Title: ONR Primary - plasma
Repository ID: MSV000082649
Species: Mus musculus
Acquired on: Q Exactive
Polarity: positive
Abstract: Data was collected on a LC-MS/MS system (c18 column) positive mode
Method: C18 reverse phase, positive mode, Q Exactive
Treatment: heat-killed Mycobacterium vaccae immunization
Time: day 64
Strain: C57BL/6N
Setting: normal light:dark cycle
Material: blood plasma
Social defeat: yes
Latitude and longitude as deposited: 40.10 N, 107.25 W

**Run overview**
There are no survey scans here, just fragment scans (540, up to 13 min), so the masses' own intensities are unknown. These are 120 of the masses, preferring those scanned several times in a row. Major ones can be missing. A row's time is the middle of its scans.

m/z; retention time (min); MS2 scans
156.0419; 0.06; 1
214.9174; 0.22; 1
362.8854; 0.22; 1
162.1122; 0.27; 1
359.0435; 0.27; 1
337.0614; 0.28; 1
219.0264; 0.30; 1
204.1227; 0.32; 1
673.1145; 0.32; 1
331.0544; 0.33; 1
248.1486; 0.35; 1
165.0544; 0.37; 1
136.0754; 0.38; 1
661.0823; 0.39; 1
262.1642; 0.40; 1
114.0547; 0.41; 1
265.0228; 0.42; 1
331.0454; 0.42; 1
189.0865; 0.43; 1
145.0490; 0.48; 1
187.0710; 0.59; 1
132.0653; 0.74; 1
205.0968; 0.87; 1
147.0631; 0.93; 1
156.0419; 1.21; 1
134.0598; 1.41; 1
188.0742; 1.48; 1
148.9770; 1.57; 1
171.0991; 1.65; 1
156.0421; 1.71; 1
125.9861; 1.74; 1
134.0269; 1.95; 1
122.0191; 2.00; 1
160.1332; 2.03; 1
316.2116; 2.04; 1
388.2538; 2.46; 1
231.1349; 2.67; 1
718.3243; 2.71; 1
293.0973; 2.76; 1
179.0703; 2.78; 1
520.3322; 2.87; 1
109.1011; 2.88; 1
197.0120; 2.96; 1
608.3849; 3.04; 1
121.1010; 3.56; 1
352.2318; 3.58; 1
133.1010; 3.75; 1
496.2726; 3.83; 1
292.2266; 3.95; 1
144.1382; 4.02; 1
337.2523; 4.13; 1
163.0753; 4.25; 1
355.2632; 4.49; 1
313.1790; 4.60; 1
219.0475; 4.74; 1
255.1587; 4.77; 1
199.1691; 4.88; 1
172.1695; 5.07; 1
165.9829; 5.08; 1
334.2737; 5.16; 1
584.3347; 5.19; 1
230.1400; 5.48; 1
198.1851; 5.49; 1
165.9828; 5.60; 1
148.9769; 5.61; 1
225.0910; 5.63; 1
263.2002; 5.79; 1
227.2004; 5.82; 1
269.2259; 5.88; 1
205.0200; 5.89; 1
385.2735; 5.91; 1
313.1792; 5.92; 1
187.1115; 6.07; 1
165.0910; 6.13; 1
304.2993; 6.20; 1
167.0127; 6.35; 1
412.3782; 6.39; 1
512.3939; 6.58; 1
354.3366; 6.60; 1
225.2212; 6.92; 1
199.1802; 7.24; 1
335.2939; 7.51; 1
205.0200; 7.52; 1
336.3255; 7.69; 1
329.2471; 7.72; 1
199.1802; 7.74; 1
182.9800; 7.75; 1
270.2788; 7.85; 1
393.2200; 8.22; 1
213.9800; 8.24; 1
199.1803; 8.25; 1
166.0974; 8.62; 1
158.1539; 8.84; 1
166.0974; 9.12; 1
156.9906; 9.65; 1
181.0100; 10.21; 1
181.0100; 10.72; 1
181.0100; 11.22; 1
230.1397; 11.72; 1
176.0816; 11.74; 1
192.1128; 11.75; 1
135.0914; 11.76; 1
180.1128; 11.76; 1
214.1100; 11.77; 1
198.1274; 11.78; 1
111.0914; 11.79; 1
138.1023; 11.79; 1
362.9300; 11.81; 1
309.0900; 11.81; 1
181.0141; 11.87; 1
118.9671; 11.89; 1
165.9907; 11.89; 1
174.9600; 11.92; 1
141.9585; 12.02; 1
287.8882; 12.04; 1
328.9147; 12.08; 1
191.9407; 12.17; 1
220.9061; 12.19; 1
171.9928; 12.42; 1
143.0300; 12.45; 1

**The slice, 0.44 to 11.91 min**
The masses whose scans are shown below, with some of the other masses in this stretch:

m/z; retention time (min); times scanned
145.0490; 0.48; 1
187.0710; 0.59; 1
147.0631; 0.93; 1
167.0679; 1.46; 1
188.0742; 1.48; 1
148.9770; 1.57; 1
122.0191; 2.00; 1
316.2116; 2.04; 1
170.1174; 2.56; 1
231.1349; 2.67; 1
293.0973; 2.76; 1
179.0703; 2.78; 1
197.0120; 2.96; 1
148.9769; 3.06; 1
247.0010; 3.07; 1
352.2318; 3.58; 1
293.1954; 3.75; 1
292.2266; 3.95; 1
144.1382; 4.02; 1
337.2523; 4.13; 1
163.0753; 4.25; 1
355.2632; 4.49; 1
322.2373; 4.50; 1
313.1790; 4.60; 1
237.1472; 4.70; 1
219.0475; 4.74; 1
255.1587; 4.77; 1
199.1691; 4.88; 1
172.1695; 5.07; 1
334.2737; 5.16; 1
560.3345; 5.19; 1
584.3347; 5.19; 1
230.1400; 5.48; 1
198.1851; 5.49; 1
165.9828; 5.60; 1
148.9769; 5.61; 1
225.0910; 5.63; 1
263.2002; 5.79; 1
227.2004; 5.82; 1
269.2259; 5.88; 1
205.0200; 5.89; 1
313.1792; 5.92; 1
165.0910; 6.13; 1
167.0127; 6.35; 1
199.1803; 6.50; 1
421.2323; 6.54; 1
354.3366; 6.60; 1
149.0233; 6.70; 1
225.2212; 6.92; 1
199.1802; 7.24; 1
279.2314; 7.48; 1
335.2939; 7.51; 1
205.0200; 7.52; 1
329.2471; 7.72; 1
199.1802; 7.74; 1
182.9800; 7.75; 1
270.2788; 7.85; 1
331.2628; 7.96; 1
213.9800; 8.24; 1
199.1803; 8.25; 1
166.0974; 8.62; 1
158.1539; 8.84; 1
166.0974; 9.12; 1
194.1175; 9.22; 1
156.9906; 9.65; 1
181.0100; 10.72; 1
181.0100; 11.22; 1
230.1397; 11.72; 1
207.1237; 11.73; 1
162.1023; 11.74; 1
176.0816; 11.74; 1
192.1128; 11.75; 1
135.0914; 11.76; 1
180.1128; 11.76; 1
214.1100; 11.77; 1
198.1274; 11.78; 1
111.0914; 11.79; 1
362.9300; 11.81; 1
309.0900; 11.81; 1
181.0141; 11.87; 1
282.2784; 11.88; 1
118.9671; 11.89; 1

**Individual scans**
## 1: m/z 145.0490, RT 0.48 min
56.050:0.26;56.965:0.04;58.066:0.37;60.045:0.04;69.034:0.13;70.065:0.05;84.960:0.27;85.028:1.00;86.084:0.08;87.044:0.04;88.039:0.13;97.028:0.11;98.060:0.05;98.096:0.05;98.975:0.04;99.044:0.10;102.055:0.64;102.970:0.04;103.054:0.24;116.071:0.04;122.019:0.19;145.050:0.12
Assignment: Ion formula C6H9O4+; adduct and structure open. Some main peaks are unassigned, so the spectrum may be mixed.

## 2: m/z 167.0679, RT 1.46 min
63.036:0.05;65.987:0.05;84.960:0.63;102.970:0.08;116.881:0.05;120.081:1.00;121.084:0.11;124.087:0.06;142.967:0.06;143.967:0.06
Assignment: Not annotated.

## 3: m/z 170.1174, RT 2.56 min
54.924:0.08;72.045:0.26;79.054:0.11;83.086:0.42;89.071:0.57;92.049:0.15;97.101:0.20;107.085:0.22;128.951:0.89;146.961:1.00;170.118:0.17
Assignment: Ion formula C9H16NO2+; adduct and structure open.

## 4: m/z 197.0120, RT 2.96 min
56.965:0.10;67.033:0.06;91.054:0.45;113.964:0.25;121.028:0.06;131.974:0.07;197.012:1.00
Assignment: Likely iron adduct ion: FeC5H9N4O+. (p = 0.70)

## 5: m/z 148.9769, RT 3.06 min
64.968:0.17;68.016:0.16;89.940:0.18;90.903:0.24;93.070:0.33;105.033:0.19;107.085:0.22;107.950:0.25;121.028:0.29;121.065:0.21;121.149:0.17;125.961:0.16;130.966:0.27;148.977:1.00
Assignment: Likely iron adduct ion: FeC2H7NO3+. A better scan would help confirm this. (p = 0.95)

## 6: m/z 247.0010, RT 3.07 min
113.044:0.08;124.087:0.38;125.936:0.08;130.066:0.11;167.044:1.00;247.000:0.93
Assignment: Neutral losses: SO3 to 167.044.

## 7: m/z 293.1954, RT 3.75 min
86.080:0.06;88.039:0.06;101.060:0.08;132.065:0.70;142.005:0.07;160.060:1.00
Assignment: Fragments with one fitting formula: 101.060 C5H9O2+, 88.039 C3H6NO2+.

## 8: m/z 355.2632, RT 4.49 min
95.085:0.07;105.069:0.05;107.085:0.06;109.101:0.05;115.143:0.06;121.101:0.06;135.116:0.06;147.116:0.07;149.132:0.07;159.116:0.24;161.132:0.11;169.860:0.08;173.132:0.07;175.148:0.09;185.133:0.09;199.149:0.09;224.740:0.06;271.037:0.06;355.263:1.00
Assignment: [M+H-2H2O]+ of C24H38O4; a weak lead is CC(CCC(=O)O)C1CCC2C3CC(=O)C4CC(O)CCC4(C)C3CCC12C or something close to it. (p = 0.57).
Annotated peaks: m/z 95.085 C7H11+; m/z 105.069 C8H9+; m/z 107.085 C8H11+; m/z 109.101 C8H13+; m/z 121.101 C9H13+; m/z 135.116 C10H15+; m/z 147.116 C11H15+; m/z 149.132 C11H17+; m/z 159.116 C12H15+; m/z 161.132 C12H17+; m/z 173.132 C13H17+; m/z 175.148 C13H19+; m/z 185.133 C14H17+; m/z 199.149 C15H19+; m/z 355.263 C24H35O2+ (precursor)
Chance of each structure for C24H38O4 [M+H-2H2O]+: CC(CCC(=O)O)C1CCC2C3CC(=O)C4CC(O)CCC4(C)C3CCC12C 10%; 3a,7k-chenodeoxy-cholic-acid, CC(CCC(=O)O)C1CCC2C3C(=O)CC4CC(O)CCC4(C)C3CCC12C 8%; other 82%

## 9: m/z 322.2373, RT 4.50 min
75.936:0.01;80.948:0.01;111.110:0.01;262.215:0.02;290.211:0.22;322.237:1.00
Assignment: C19H32NO3+; most likely C19H31NO3 as [M+H]+. No structure assigned. (p = 0.74).
Annotated peaks: m/z 262.215 C17H28NO+; m/z 290.211 C18H28NO2+; m/z 322.237 C19H32NO3+ (precursor)
Chance of each structure for C19H31NO3 [M+H]+: COC(=O)CC1(CN2CC3(CCCCC3)CC2=O)CCCCC1 (in silico) 9%; methyl 12-(4-hydroxyanilino)dodecanoate, COC(=O)CCCCCCCCCCCNc1ccc(O)cc1 4%; other 87%

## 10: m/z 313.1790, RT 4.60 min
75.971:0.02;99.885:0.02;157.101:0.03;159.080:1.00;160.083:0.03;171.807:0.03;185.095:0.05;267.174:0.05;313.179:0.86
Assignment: C20H25O3+; most likely C20H24O3 as [M+H]+. No structure assigned. (p = 0.78). Class: Prenol lipids.
Annotated peaks: m/z 159.080 C11H11O+; m/z 267.174 C19H23O+; m/z 313.179 C20H25O3+ (precursor)
Chance of each structure: C=C(C)c1ccc2c(c1)C(=O)CC1C(C)(C(=O)O)CCCC21C as [M+H]+ (in silico) 9%; 15-Hydroxy-7-oxodehydroabietic acid, CC(C)(O)c1ccc2c(c1)C(=O)CC1C(C)(C(=O)O)CCCC21C as [M+H-H2O]+ 8%; other 83%

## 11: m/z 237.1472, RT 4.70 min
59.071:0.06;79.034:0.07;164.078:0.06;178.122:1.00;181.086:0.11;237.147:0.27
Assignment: Ion formula C14H21O3+; adduct and structure open. A better scan would help confirm this. Some main peaks are unassigned, so the spectrum may be mixed.

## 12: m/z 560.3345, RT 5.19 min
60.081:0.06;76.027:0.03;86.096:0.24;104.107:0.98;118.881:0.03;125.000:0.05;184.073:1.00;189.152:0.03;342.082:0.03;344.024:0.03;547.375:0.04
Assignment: C28H51NO8P+; most likely C28H50NO8P as [M+H]+. No structure assigned. (p = 0.96).
Annotated peaks: m/z 60.081 C3H10N+; m/z 86.096 C5H12N+; m/z 104.107 C5H14NO+; m/z 125.000 C2H6O4P+; m/z 184.073 C5H15NO4P+

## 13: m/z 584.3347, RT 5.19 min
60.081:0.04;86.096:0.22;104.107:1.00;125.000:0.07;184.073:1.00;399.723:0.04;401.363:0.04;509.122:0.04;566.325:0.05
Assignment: A weak lead: LPC 22:6;O, C30H50NO8P, [M+H]+. (p = 0.58).
Annotated peaks: m/z 86.096 C5H12N+; m/z 104.107 C5H14NO+; m/z 125.000 C2H6O4P+; m/z 184.073 C5H15NO4P+; m/z 566.325 C30H49NO7P+

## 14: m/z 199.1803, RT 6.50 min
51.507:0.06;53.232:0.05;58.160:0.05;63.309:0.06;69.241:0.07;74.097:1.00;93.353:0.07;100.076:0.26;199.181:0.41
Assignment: C11H23N2O+; most likely C11H22N2O as [M+H]+. No structure assigned. (p = 0.89).
Annotated peaks: m/z 74.097 C4H12N+; m/z 100.076 C5H10NO+; m/z 199.181 C11H23N2O+ (precursor)
Chance of each structure for C11H22N2O [M+H]+: 3-cyclohexyl-1,1-diethylurea, CCN(CC)C(=O)NC1CCCCC1 11%; other 89%

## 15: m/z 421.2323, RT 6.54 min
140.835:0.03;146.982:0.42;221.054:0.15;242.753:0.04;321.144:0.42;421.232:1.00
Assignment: Tentatively Tri(butoxyethyl)phosphate, CCCCOCCOP(=O)(OCCOCCCC)OCCOCCCC (C18H39O7P, [M+Na]+). (p = 0.58). Class: Organic phosphoric acids and derivatives.
Annotated peaks: m/z 146.982 C2H5NaO4P+; m/z 221.054 C6H15NaO5P+; m/z 321.144 C12H27NaO6P+; m/z 421.232 C18H39NaO7P+ (precursor)
Chance of each structure for C18H39O7P [M+Na]+: Tri(butoxyethyl)phosphate, CCCCOCCOP(=O)(OCCOCCCC)OCCOCCCC 65%; other 35%

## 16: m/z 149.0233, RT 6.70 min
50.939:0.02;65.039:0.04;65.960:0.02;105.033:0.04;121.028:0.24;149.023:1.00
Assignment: Ion formula C8H5O3+; adduct and structure open. (p = 0.99).
Annotated peaks: m/z 65.039 C5H5+; m/z 105.033 C7H5O+; m/z 121.028 C7H5O2+; m/z 149.023 C8H5O3+ (precursor)

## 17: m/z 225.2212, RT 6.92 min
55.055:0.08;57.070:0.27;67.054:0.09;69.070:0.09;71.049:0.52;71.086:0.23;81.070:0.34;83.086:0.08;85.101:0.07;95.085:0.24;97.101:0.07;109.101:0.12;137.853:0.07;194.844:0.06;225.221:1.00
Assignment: Ion formula C15H29O+; adduct and structure open. (p = 1.00).
Annotated peaks: m/z 55.055 C4H7+; m/z 57.070 C4H9+; m/z 67.054 C5H7+; m/z 69.070 C5H9+; m/z 71.049 C4H7O+; m/z 71.086 C5H11+; m/z 81.070 C6H9+; m/z 83.086 C6H11+; m/z 85.101 C6H13+; m/z 95.085 C7H11+; m/z 97.101 C7H13+; m/z 109.101 C8H13+; m/z 225.221 C15H29O+ (precursor)

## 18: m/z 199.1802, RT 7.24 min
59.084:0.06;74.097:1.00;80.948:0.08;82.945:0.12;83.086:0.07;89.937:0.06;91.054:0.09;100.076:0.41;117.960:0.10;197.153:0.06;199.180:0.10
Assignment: C11H23N2O+; most likely C11H22N2O as [M+H]+. No structure assigned. (p = 0.97). Class: Organic carbonic acids and derivatives.
Annotated peaks: m/z 74.097 C4H12N+; m/z 83.086 C6H11+; m/z 91.054 C7H7+; m/z 100.076 C5H10NO+; m/z 199.180 C11H23N2O+ (precursor)
Chance of each structure for C11H22N2O [M+H]+: 3-cyclohexyl-1,1-diethylurea, CCN(CC)C(=O)NC1CCCCC1 27%; other 73%

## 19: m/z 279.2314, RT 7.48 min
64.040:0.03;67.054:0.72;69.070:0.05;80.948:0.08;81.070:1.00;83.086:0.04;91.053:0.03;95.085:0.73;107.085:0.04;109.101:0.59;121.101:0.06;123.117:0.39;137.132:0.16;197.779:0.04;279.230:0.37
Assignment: Ion formula C18H31O2+; adduct and structure open. (p = 1.00). Class: Fatty Acyls.
Annotated peaks: m/z 67.054 C5H7+; m/z 69.070 C5H9+; m/z 81.070 C6H9+; m/z 83.086 C6H11+; m/z 95.085 C7H11+; m/z 107.085 C8H11+; m/z 109.101 C8H13+; m/z 121.101 C9H13+; m/z 123.117 C9H15+; m/z 137.132 C10H17+; m/z 279.230 C18H31O2+ (precursor)

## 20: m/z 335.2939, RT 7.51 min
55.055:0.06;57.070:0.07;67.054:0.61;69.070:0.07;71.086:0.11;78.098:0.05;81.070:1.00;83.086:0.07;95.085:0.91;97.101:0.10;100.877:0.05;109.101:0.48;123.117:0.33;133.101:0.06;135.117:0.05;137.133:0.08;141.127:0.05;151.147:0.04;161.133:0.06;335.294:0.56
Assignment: Ion formula C22H39O2+; adduct and structure open. (p = 1.00). Class: Fatty Acyls.
Annotated peaks: m/z 55.055 C4H7+; m/z 57.070 C4H9+; m/z 67.054 C5H7+; m/z 69.070 C5H9+; m/z 71.086 C5H11+; m/z 81.070 C6H9+; m/z 83.086 C6H11+; m/z 95.085 C7H11+; m/z 97.101 C7H13+; m/z 109.101 C8H13+; m/z 123.117 C9H15+; m/z 133.101 C10H13+; m/z 135.117 C10H15+; m/z 137.133 C10H17+; m/z 141.127 C9H17O+; m/z 151.147 C11H19+; m/z 161.133 C12H17+; m/z 335.294 C22H39O2+ (precursor)

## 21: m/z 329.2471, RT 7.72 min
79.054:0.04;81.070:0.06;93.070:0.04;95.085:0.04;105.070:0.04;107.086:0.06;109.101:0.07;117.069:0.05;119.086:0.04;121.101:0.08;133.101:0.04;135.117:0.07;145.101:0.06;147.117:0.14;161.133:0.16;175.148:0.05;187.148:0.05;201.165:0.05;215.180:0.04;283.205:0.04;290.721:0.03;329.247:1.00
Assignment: Ion formula C22H33O2+; adduct and structure open. (p = 1.00).
Annotated peaks: m/z 79.054 C6H7+; m/z 81.070 C6H9+; m/z 93.070 C7H9+; m/z 95.085 C7H11+; m/z 105.070 C8H9+; m/z 107.086 C8H11+; m/z 109.101 C8H13+; m/z 117.069 C9H9+; m/z 119.086 C9H11+; m/z 121.101 C9H13+; m/z 133.101 C10H13+; m/z 135.117 C10H15+; m/z 145.101 C11H13+; m/z 147.117 C11H15+; m/z 161.133 C12H17+; m/z 175.148 C13H19+; m/z 187.148 C14H19+; m/z 215.180 C16H23+; m/z 283.205 C20H27O+; m/z 329.247 C22H33O2+ (precursor)

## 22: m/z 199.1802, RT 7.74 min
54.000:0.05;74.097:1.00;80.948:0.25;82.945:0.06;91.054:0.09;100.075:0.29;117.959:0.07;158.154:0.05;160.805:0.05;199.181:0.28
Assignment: C11H23N2O+; most likely C11H22N2O as [M+H]+. No structure assigned. (p = 0.98). Class: Organic carbonic acids and derivatives.
Annotated peaks: m/z 74.097 C4H12N+; m/z 91.054 C7H7+; m/z 100.075 C5H10NO+; m/z 158.154 C9H20NO+; m/z 199.181 C11H23N2O+ (precursor)
Chance of each structure for C11H22N2O [M+H]+: 3-cyclohexyl-1,1-diethylurea, CCN(CC)C(=O)NC1CCCCC1 27%; other 73%

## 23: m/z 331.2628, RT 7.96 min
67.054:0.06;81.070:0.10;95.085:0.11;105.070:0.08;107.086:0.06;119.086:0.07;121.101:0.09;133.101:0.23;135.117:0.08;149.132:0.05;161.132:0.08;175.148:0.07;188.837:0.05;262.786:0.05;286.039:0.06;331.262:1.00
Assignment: Ion formula C22H35O2+; adduct and structure open. (p = 1.00). Class: Fatty Acyls.
Annotated peaks: m/z 67.054 C5H7+; m/z 81.070 C6H9+; m/z 95.085 C7H11+; m/z 105.070 C8H9+; m/z 107.086 C8H11+; m/z 119.086 C9H11+; m/z 121.101 C9H13+; m/z 133.101 C10H13+; m/z 135.117 C10H15+; m/z 149.132 C11H17+; m/z 161.132 C12H17+; m/z 175.148 C13H19+; m/z 331.262 C22H35O2+ (precursor)

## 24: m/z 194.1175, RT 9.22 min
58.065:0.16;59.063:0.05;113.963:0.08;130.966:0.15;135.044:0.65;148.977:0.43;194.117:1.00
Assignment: Best ion formula, uncertain: C11H16NO2+. (p = 0.64).
Annotated peaks: m/z 58.065 C3H8N+; m/z 135.044 C8H7O2+; m/z 194.117 C11H16NO2+ (precursor)
Chance of each structure for C11H16NO2 [M]+: (3-carboxyphenyl)methyl-trimethylazanium, C[N+](C)(C)Cc1cccc(C(=O)O)c1 16%; (4-carboxyphenyl)methyl-trimethylazanium, C[N+](C)(C)Cc1ccc(C(=O)O)cc1 15%; other 69%

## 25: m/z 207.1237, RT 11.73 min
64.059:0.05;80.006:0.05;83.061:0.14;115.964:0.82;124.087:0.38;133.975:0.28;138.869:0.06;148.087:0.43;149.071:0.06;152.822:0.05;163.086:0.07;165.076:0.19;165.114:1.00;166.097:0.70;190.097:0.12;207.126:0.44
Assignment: Ion formula C10H15N4O+; adduct and structure open. (p = 0.95).
Annotated peaks: m/z 83.061 C4H7N2+; m/z 124.087 C6H10N3+; m/z 148.087 C8H10N3+; m/z 149.071 C8H9N2O+; m/z 163.086 C9H11N2O+; m/z 165.076 C7H9N4O+; m/z 165.114 C8H13N4+; m/z 166.097 C8H12N3O+; m/z 190.097 C10H12N3O+; m/z 207.126 C10H15N4O+ (precursor)

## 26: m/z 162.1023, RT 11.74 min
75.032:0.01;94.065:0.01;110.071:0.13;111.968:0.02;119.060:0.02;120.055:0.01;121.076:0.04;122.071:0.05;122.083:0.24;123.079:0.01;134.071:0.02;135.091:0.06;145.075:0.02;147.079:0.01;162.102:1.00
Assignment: Ion formula C9H12N3+; adduct and structure open. (p = 1.00).
Annotated peaks: m/z 94.065 C6H8N+; m/z 110.071 C5H8N3+; m/z 119.060 C7H7N2+; m/z 120.055 C6H6N3+; m/z 121.076 C7H9N2+; m/z 122.071 C6H8N3+; m/z 122.083 C7H10N2+•; m/z 134.071 C7H8N3+; m/z 135.091 C8H11N2+; m/z 145.075 C9H9N2+; m/z 162.102 C9H12N3+ (precursor)

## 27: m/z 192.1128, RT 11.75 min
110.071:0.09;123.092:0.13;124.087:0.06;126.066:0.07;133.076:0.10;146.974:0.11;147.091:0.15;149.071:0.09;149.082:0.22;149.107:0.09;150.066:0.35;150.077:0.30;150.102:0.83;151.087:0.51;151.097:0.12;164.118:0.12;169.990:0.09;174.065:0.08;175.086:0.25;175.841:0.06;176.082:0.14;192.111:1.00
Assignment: Ion formula C10H14N3O+; adduct and structure open. (p = 0.98).
Annotated peaks: m/z 110.071 C5H8N3+; m/z 123.092 C7H11N2+; m/z 124.087 C6H10N3+; m/z 126.066 C5H8N3O+; m/z 133.076 C8H9N2+; m/z 147.091 C9H11N2+; m/z 149.071 C8H9N2O+; m/z 149.107 C9H13N2+; m/z 150.066 C7H8N3O+; m/z 150.102 C8H12N3+; m/z 151.087 C8H11N2O+; m/z 164.118 C9H14N3+; m/z 175.086 C10H11N2O+; m/z 176.082 C9H10N3O+; m/z 192.111 C10H14N3O+ (precursor)

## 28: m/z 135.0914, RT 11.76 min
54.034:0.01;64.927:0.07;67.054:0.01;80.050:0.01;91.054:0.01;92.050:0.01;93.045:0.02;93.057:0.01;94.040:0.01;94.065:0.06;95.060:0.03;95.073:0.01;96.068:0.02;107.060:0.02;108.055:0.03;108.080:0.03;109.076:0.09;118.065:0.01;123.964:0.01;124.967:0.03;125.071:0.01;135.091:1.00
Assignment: Ion formula C8H11N2+; adduct and structure open. (p = 1.00).
Annotated peaks: m/z 54.034 C3H4N+; m/z 67.054 C5H7+; m/z 80.050 C5H6N+; m/z 91.054 C7H7+; m/z 92.050 C6H6N+; m/z 93.045 C5H5N2+; m/z 94.065 C6H8N+; m/z 95.060 C5H7N2+; m/z 107.060 C6H7N2+; m/z 108.080 C7H10N+; m/z 109.076 C6H9N2+; m/z 118.065 C8H8N+; m/z 135.091 C8H11N2+ (precursor)

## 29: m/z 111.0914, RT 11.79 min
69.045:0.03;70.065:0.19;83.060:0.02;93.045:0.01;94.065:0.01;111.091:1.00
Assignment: Ion formula C6H11N2+; adduct and structure open. (p = 1.00).
Annotated peaks: m/z 69.045 C3H5N2+; m/z 70.065 C4H8N+; m/z 83.060 C4H7N2+; m/z 111.091 C6H11N2+ (precursor)

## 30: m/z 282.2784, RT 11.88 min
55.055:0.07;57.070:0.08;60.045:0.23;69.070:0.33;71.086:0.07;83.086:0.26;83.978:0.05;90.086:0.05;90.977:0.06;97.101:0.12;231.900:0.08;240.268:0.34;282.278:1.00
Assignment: Ion formula C18H36NO+; adduct and structure open. (p = 1.00).
Annotated peaks: m/z 55.055 C4H7+; m/z 57.070 C4H9+; m/z 60.045 C2H6NO+; m/z 69.070 C5H9+; m/z 71.086 C5H11+; m/z 83.086 C6H11+; m/z 97.101 C7H13+; m/z 240.268 C16H34N+; m/z 282.278 C18H36NO+ (precursor)
Chance of each structure: N-[(E)-hexadec-2-enyl]acetamide, CCCCCCCCCCCCCC=CCNC(C)=O as [M+H]+ 44%; N-[(2S,3R)-3-hydroxyhexadecan-2-yl]acetamide, CCCCCCCCCCCCCC(O)C(C)NC(C)=O as [M+H-H2O]+ 8%; other 48%

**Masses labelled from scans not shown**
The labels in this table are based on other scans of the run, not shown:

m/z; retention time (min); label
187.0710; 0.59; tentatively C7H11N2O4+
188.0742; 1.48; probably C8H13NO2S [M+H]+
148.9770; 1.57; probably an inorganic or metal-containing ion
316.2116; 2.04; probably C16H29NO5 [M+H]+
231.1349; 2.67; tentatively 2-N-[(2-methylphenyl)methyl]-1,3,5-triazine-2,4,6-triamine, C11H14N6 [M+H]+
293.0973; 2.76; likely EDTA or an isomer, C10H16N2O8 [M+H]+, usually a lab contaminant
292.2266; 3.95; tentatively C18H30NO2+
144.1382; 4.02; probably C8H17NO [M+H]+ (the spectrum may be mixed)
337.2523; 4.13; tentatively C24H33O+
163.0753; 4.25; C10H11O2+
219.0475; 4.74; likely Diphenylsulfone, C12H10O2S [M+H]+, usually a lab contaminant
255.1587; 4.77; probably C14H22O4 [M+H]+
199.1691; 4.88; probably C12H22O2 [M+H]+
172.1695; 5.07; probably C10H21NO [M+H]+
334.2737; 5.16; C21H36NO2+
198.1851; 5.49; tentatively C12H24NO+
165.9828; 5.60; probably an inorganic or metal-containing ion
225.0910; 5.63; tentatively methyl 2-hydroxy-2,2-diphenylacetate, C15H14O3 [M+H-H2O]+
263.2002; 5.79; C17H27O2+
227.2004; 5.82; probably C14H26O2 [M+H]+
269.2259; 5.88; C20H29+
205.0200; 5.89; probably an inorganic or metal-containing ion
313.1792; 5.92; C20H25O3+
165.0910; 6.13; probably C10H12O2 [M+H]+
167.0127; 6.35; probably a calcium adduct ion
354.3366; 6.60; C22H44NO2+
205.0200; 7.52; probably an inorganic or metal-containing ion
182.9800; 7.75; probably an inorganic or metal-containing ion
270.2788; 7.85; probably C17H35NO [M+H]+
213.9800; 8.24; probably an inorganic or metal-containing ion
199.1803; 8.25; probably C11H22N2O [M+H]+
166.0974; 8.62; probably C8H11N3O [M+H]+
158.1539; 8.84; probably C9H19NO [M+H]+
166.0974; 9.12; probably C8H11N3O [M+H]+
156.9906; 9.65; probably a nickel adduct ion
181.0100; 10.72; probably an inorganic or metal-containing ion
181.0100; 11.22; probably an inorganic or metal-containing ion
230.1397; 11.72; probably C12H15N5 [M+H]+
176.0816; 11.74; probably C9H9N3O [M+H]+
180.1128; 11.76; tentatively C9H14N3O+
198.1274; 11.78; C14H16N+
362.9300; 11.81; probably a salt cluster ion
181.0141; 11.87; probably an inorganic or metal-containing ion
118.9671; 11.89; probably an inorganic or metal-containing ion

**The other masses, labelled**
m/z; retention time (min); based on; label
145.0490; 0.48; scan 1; probably C6H9O4+ (the spectrum may be mixed)
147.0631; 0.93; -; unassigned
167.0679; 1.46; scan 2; unassigned
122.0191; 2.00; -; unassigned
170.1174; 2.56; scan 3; probably C9H16NO2+
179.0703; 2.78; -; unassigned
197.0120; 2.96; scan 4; probably an iron adduct ion
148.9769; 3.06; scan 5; probably an iron adduct ion
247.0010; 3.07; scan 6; unassigned
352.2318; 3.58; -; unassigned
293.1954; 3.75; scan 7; unassigned
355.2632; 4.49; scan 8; tentatively CC(CCC(=O)O)C1CCC2C3CC(=O)C4CC(O)CCC4(C)C3CCC12C or an isomer, C24H38O4 [M+H-2H2O]+
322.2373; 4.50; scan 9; probably C19H31NO3 [M+H]+
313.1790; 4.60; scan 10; probably C20H24O3 [M+H]+
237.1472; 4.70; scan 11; probably C14H21O3+ (the spectrum may be mixed)
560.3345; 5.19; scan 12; probably C28H50NO8P [M+H]+
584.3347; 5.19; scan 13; tentatively LPC 22:6;O, C30H50NO8P [M+H]+
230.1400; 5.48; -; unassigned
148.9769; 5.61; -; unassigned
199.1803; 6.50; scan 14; probably C11H22N2O [M+H]+
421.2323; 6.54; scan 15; tentatively Tri(butoxyethyl)phosphate, C18H39O7P [M+Na]+, usually a lab contaminant
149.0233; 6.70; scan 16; C8H5O3+
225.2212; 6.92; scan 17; C15H29O+
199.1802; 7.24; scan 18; probably C11H22N2O [M+H]+
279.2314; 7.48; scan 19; C18H31O2+
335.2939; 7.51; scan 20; C22H39O2+
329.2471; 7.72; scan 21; C22H33O2+
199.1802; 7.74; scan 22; probably C11H22N2O [M+H]+
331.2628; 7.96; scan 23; C22H35O2+
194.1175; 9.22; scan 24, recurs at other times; tentatively C11H16NO2+ (perhaps background, or a peak's tail)
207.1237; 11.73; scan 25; C10H15N4O+
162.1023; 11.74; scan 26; C9H12N3+
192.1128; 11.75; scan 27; C10H14N3O+
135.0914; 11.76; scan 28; C8H11N2+
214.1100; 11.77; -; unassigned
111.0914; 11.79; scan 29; C6H11N2+
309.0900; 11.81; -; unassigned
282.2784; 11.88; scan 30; C18H36NO+